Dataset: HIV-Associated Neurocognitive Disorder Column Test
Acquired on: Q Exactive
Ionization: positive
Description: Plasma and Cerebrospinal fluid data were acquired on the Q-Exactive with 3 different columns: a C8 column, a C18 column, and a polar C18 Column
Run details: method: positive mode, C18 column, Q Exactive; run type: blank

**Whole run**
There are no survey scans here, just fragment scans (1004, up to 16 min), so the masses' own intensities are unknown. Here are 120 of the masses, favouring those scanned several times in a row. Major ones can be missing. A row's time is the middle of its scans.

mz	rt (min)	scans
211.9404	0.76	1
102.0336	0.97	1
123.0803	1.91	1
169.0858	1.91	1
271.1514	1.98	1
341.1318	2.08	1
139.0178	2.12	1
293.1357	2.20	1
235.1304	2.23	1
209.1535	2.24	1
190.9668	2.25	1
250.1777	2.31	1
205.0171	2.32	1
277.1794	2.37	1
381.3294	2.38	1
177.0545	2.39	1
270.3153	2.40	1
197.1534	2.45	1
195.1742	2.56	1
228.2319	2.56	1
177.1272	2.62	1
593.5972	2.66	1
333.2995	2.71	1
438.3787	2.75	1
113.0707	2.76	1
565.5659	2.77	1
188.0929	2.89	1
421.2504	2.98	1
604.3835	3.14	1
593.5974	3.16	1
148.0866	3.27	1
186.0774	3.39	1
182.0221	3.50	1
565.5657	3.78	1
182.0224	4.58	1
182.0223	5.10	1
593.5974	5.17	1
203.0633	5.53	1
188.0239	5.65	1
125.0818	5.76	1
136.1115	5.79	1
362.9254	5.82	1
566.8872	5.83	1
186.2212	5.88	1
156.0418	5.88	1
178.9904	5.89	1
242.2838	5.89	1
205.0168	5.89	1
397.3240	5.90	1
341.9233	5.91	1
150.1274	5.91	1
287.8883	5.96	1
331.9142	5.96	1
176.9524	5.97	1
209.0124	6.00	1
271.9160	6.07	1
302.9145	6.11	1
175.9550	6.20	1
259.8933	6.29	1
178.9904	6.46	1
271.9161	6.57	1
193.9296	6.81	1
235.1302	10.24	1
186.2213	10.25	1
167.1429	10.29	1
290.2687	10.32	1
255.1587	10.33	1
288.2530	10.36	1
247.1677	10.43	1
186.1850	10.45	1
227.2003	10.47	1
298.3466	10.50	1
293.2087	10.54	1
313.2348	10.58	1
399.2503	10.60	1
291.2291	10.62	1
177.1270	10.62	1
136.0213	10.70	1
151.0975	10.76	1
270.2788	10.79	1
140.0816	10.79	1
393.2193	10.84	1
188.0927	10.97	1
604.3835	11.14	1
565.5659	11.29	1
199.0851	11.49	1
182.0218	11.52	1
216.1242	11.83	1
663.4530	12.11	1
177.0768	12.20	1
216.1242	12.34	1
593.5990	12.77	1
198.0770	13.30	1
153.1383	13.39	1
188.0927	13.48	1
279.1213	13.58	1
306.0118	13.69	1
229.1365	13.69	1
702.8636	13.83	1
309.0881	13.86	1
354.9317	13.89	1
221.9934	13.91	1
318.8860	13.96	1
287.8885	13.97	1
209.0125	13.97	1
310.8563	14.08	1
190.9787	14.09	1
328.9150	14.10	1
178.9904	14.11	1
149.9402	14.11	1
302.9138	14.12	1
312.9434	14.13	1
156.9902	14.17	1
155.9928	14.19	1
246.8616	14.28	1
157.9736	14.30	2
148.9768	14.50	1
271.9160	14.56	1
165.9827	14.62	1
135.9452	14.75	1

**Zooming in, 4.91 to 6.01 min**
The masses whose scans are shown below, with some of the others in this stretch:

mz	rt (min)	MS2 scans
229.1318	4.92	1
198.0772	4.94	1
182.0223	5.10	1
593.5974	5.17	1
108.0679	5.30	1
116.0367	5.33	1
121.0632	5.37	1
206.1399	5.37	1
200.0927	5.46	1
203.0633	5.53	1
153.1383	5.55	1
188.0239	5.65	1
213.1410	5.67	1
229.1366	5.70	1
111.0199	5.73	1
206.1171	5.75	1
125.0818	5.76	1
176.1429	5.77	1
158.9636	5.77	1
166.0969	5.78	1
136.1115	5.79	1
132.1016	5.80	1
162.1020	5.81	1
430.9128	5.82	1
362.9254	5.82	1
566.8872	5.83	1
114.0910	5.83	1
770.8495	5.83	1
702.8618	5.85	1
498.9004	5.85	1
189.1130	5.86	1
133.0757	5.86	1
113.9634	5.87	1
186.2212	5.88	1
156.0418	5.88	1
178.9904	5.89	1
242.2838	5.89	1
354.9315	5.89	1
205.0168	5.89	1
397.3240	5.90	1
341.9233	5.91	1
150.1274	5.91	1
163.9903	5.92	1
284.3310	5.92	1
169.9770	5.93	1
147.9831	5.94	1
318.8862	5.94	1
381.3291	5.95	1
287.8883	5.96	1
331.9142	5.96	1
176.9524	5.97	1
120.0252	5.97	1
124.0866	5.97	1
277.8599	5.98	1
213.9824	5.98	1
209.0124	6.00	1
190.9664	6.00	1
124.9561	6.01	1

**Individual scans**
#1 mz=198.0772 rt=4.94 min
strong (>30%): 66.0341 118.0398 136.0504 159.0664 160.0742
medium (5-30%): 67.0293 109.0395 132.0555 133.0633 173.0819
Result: Mass differences fit C5H8O4 to 66.0341. Small ions: 118.0398 C6H4N3+, 67.0293 C3H3N2+, 66.0341 C4H4N+. No formula scored well. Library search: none.

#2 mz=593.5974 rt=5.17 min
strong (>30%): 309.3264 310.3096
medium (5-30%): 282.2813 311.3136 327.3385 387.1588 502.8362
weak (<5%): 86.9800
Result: Ion formula probably C38H77N2O2+. This spectrum alone may not be enough to confirm it.
Fragment ions: 310.3096 C20H40NO+; 309.3264 C20H41N2+
Possible structures for C38H76N2O2 [M+H]+ (probability): CCCCCCCCCCCCCCCCCC(=O)NCCNC(=O)CCCCCCCCCCCCCCCCC 0.47; none of these 0.53

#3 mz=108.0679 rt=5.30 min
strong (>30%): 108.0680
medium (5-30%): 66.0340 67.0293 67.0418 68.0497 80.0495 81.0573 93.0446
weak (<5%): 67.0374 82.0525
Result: Mass differences fit HCN to 81.0573. Small ions: 93.0446 C5H5N2+, 80.0495 C5H6N+, 68.0497 C4H6N+, 67.0293 C3H3N2+, 66.0340 C4H4N+. No formula scored well. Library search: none.

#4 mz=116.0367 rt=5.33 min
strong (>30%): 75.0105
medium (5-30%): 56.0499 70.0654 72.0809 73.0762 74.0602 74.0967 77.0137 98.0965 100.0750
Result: No formula scored well. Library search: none.

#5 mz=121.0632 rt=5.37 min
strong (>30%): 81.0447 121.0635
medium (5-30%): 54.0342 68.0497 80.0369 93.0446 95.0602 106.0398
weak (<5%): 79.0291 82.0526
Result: Small ions: 106.0398 C5H4N3+, 93.0446 C5H5N2+, 81.0447 C4H5N2+, 79.0291 C4H3N2+, 68.0497 C4H6N+, 54.0342 C3H4N+. No formula scored well. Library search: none.

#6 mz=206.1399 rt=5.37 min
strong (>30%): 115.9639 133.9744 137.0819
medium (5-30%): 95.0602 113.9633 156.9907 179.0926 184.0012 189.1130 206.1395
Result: Ion formula probably C10H16N5+. This ion alone may not settle the call. Much of the strong signal is not assigned to this ion.

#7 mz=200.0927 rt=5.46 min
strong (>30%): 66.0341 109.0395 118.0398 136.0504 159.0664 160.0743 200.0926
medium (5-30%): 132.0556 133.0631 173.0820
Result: The ion is C10H10N5+.
Fragment ions: 200.0926 C10H10N5+ precursor; 173.0820 C9H9N4+; 160.0743 C8H8N4+•; 159.0664 C8H7N4+; 133.0631 C7H7N3+•; 132.0556 C7H6N3+; 118.0398 C6H4N3+; 66.0341 C4H4N+

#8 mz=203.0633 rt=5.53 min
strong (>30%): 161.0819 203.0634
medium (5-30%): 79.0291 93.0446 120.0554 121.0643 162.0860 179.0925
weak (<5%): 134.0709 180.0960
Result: Small ions: 93.0446 C5H5N2+, 79.0291 C4H3N2+. No formula scored well. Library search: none.

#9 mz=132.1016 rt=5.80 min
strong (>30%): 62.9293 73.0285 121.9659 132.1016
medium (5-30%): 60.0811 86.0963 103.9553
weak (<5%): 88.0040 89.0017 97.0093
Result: Ion C6H14NO2+, likely [M]+ of C6H14NO2; structure open. Much of the strong signal is not assigned to this ion.

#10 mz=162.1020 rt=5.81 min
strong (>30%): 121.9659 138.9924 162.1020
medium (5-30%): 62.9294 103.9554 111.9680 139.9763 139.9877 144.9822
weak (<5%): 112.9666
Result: Ion formula probably C9H12N3+. This spectrum alone may not be enough to confirm it.

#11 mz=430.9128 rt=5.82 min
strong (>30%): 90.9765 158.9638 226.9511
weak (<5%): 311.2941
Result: Likely salt cluster ion.

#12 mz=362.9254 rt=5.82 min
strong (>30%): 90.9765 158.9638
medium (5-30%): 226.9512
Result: Likely salt cluster ion.

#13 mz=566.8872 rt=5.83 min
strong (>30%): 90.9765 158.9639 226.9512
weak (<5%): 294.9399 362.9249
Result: Likely salt cluster ion.

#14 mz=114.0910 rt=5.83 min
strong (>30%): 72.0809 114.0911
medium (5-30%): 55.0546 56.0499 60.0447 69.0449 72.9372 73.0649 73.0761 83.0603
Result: Ion C6H12NO+, likely [M+H]+ of C6H11NO; structure open.

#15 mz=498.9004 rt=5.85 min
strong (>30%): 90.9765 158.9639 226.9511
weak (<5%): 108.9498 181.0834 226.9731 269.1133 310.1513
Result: Likely salt cluster ion.

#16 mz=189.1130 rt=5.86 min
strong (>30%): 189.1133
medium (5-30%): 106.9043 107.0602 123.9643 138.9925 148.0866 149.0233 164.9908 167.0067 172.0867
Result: Ion formula probably C10H13N4+. This spectrum alone may not be enough to confirm it.

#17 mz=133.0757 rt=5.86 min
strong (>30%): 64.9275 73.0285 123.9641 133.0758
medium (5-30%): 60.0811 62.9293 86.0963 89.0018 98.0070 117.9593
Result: No formula scored well. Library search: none.

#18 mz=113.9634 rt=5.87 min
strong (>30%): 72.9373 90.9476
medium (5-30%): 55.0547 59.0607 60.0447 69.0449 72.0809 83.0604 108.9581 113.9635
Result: No formula scored well. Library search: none.

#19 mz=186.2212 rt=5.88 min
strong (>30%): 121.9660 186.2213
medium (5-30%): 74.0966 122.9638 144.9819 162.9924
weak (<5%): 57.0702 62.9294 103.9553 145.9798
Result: Ion formula probably C12H28N+.

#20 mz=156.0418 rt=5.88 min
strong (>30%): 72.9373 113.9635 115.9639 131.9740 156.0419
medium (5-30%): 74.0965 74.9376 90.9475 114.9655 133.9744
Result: No formula scored well. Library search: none.

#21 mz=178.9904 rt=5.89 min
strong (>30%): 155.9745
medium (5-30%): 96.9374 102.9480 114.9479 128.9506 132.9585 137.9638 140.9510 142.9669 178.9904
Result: Likely inorganic or metal-containing ion.

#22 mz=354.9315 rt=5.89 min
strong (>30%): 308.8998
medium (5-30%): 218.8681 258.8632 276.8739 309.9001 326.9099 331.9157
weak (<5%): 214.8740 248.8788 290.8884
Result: Likely inorganic or metal-containing ion.

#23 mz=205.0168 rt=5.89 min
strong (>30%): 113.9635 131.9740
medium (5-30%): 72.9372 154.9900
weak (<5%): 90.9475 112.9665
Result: Likely inorganic or metal-containing ion.

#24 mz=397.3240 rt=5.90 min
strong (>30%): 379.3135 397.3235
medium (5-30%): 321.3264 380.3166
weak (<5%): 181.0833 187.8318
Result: Mass differences fit H2O to 379.3135. Ranked ion formulas (unconfirmed): C23H45N2OS+ 0.33. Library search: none.

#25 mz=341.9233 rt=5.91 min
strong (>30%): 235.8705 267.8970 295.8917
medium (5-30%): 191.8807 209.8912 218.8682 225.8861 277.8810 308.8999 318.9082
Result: Likely inorganic or metal-containing ion.

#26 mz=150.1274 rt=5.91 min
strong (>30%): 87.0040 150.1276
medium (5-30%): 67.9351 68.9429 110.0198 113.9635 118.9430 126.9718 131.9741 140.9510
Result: Ion formula probably C10H16N+. Much of the strong signal is not assigned to this ion.

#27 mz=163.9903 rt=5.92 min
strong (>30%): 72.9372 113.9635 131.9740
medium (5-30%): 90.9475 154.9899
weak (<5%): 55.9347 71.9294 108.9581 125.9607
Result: Likely inorganic or metal-containing ion.

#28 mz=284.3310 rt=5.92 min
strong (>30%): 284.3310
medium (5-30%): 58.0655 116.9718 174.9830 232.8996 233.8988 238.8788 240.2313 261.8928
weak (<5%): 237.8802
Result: Ion formula probably C19H42N+. This spectrum alone may not be enough to confirm it.

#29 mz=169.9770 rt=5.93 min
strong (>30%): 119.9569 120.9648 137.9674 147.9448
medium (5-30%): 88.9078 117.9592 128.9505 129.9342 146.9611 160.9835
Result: Likely inorganic or metal-containing ion.

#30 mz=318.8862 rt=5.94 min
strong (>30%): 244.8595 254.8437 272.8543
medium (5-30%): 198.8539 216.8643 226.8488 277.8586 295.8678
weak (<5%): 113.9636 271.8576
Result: Likely inorganic or metal-containing ion.

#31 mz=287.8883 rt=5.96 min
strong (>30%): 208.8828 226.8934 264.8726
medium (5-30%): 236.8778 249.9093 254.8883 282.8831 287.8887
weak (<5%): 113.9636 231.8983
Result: Likely inorganic or metal-containing ion.

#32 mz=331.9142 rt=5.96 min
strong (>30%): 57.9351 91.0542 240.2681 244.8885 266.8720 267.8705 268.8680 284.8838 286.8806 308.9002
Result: Likely inorganic or metal-containing ion.

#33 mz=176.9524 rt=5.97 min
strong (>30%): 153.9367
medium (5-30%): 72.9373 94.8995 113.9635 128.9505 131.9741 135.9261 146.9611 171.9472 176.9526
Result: Likely inorganic or metal-containing ion.

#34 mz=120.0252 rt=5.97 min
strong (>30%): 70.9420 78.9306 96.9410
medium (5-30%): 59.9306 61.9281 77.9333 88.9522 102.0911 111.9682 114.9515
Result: Likely inorganic or metal-containing ion.

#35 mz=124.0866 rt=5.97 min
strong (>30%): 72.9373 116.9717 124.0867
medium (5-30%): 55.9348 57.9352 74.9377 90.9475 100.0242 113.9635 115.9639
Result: Likely inorganic or metal-containing ion.

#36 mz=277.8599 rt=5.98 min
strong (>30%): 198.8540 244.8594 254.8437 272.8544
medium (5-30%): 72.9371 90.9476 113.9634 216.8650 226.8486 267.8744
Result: Likely inorganic or metal-containing ion.

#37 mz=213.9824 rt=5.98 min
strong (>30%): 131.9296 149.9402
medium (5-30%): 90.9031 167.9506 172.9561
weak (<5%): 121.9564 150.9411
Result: Likely inorganic or metal-containing ion.

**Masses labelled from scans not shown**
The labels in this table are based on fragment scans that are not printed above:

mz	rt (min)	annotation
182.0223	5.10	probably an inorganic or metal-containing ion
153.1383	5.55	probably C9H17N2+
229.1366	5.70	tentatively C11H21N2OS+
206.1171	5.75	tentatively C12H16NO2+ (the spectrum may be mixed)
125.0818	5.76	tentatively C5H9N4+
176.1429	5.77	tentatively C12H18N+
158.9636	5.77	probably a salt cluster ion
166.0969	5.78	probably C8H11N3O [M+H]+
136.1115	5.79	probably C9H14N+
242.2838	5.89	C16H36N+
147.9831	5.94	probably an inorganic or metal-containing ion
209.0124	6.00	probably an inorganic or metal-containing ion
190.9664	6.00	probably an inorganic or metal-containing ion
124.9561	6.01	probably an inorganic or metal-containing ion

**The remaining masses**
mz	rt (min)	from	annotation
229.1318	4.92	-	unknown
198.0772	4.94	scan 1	unknown
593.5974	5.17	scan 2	tentatively C38H77N2O2+
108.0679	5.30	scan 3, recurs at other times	unknown (perhaps background, or a peak's tail)
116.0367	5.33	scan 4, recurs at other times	unknown (perhaps background, or a peak's tail)
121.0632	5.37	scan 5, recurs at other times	unknown (perhaps background, or a peak's tail)
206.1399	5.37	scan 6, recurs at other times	tentatively C10H16N5+ (the spectrum may be mixed) (perhaps background, or a peak's tail)
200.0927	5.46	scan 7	C10H10N5+
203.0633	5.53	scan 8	unknown
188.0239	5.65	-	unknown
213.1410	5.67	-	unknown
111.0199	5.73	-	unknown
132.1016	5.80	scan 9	probably C6H14NO2 [M]+ (the spectrum may be mixed)
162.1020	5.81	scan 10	tentatively C9H12N3+
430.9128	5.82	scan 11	probably a salt cluster ion
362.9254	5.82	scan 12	probably a salt cluster ion
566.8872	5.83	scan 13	probably a salt cluster ion
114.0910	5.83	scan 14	probably C6H11NO [M+H]+
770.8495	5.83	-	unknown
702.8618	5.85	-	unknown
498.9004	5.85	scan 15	probably a salt cluster ion
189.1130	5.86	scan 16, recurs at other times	tentatively C10H13N4+ (perhaps background, or a peak's tail)
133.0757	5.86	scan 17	unknown
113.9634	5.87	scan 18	unknown
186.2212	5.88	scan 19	tentatively C12H28N+
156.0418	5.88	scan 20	unknown
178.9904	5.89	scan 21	probably an inorganic or metal-containing ion
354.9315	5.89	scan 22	probably an inorganic or metal-containing ion
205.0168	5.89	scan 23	probably an inorganic or metal-containing ion
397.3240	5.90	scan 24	unknown
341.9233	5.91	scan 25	probably an inorganic or metal-containing ion
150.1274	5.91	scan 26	tentatively C10H16N+ (the spectrum may be mixed)
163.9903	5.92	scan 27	probably an inorganic or metal-containing ion
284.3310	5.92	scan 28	tentatively C19H42N+
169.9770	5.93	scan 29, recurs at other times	probably an inorganic or metal-containing ion (perhaps background, or a peak's tail)
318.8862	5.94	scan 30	probably an inorganic or metal-containing ion
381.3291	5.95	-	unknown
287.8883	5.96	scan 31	probably an inorganic or metal-containing ion
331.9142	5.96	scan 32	probably an inorganic or metal-containing ion
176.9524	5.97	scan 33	probably an inorganic or metal-containing ion
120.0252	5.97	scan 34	probably an inorganic or metal-containing ion
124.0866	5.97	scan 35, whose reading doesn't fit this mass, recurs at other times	unknown (perhaps background, or a peak's tail)
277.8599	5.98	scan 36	probably an inorganic or metal-containing ion
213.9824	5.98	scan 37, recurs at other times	probably an inorganic or metal-containing ion (perhaps background, or a peak's tail)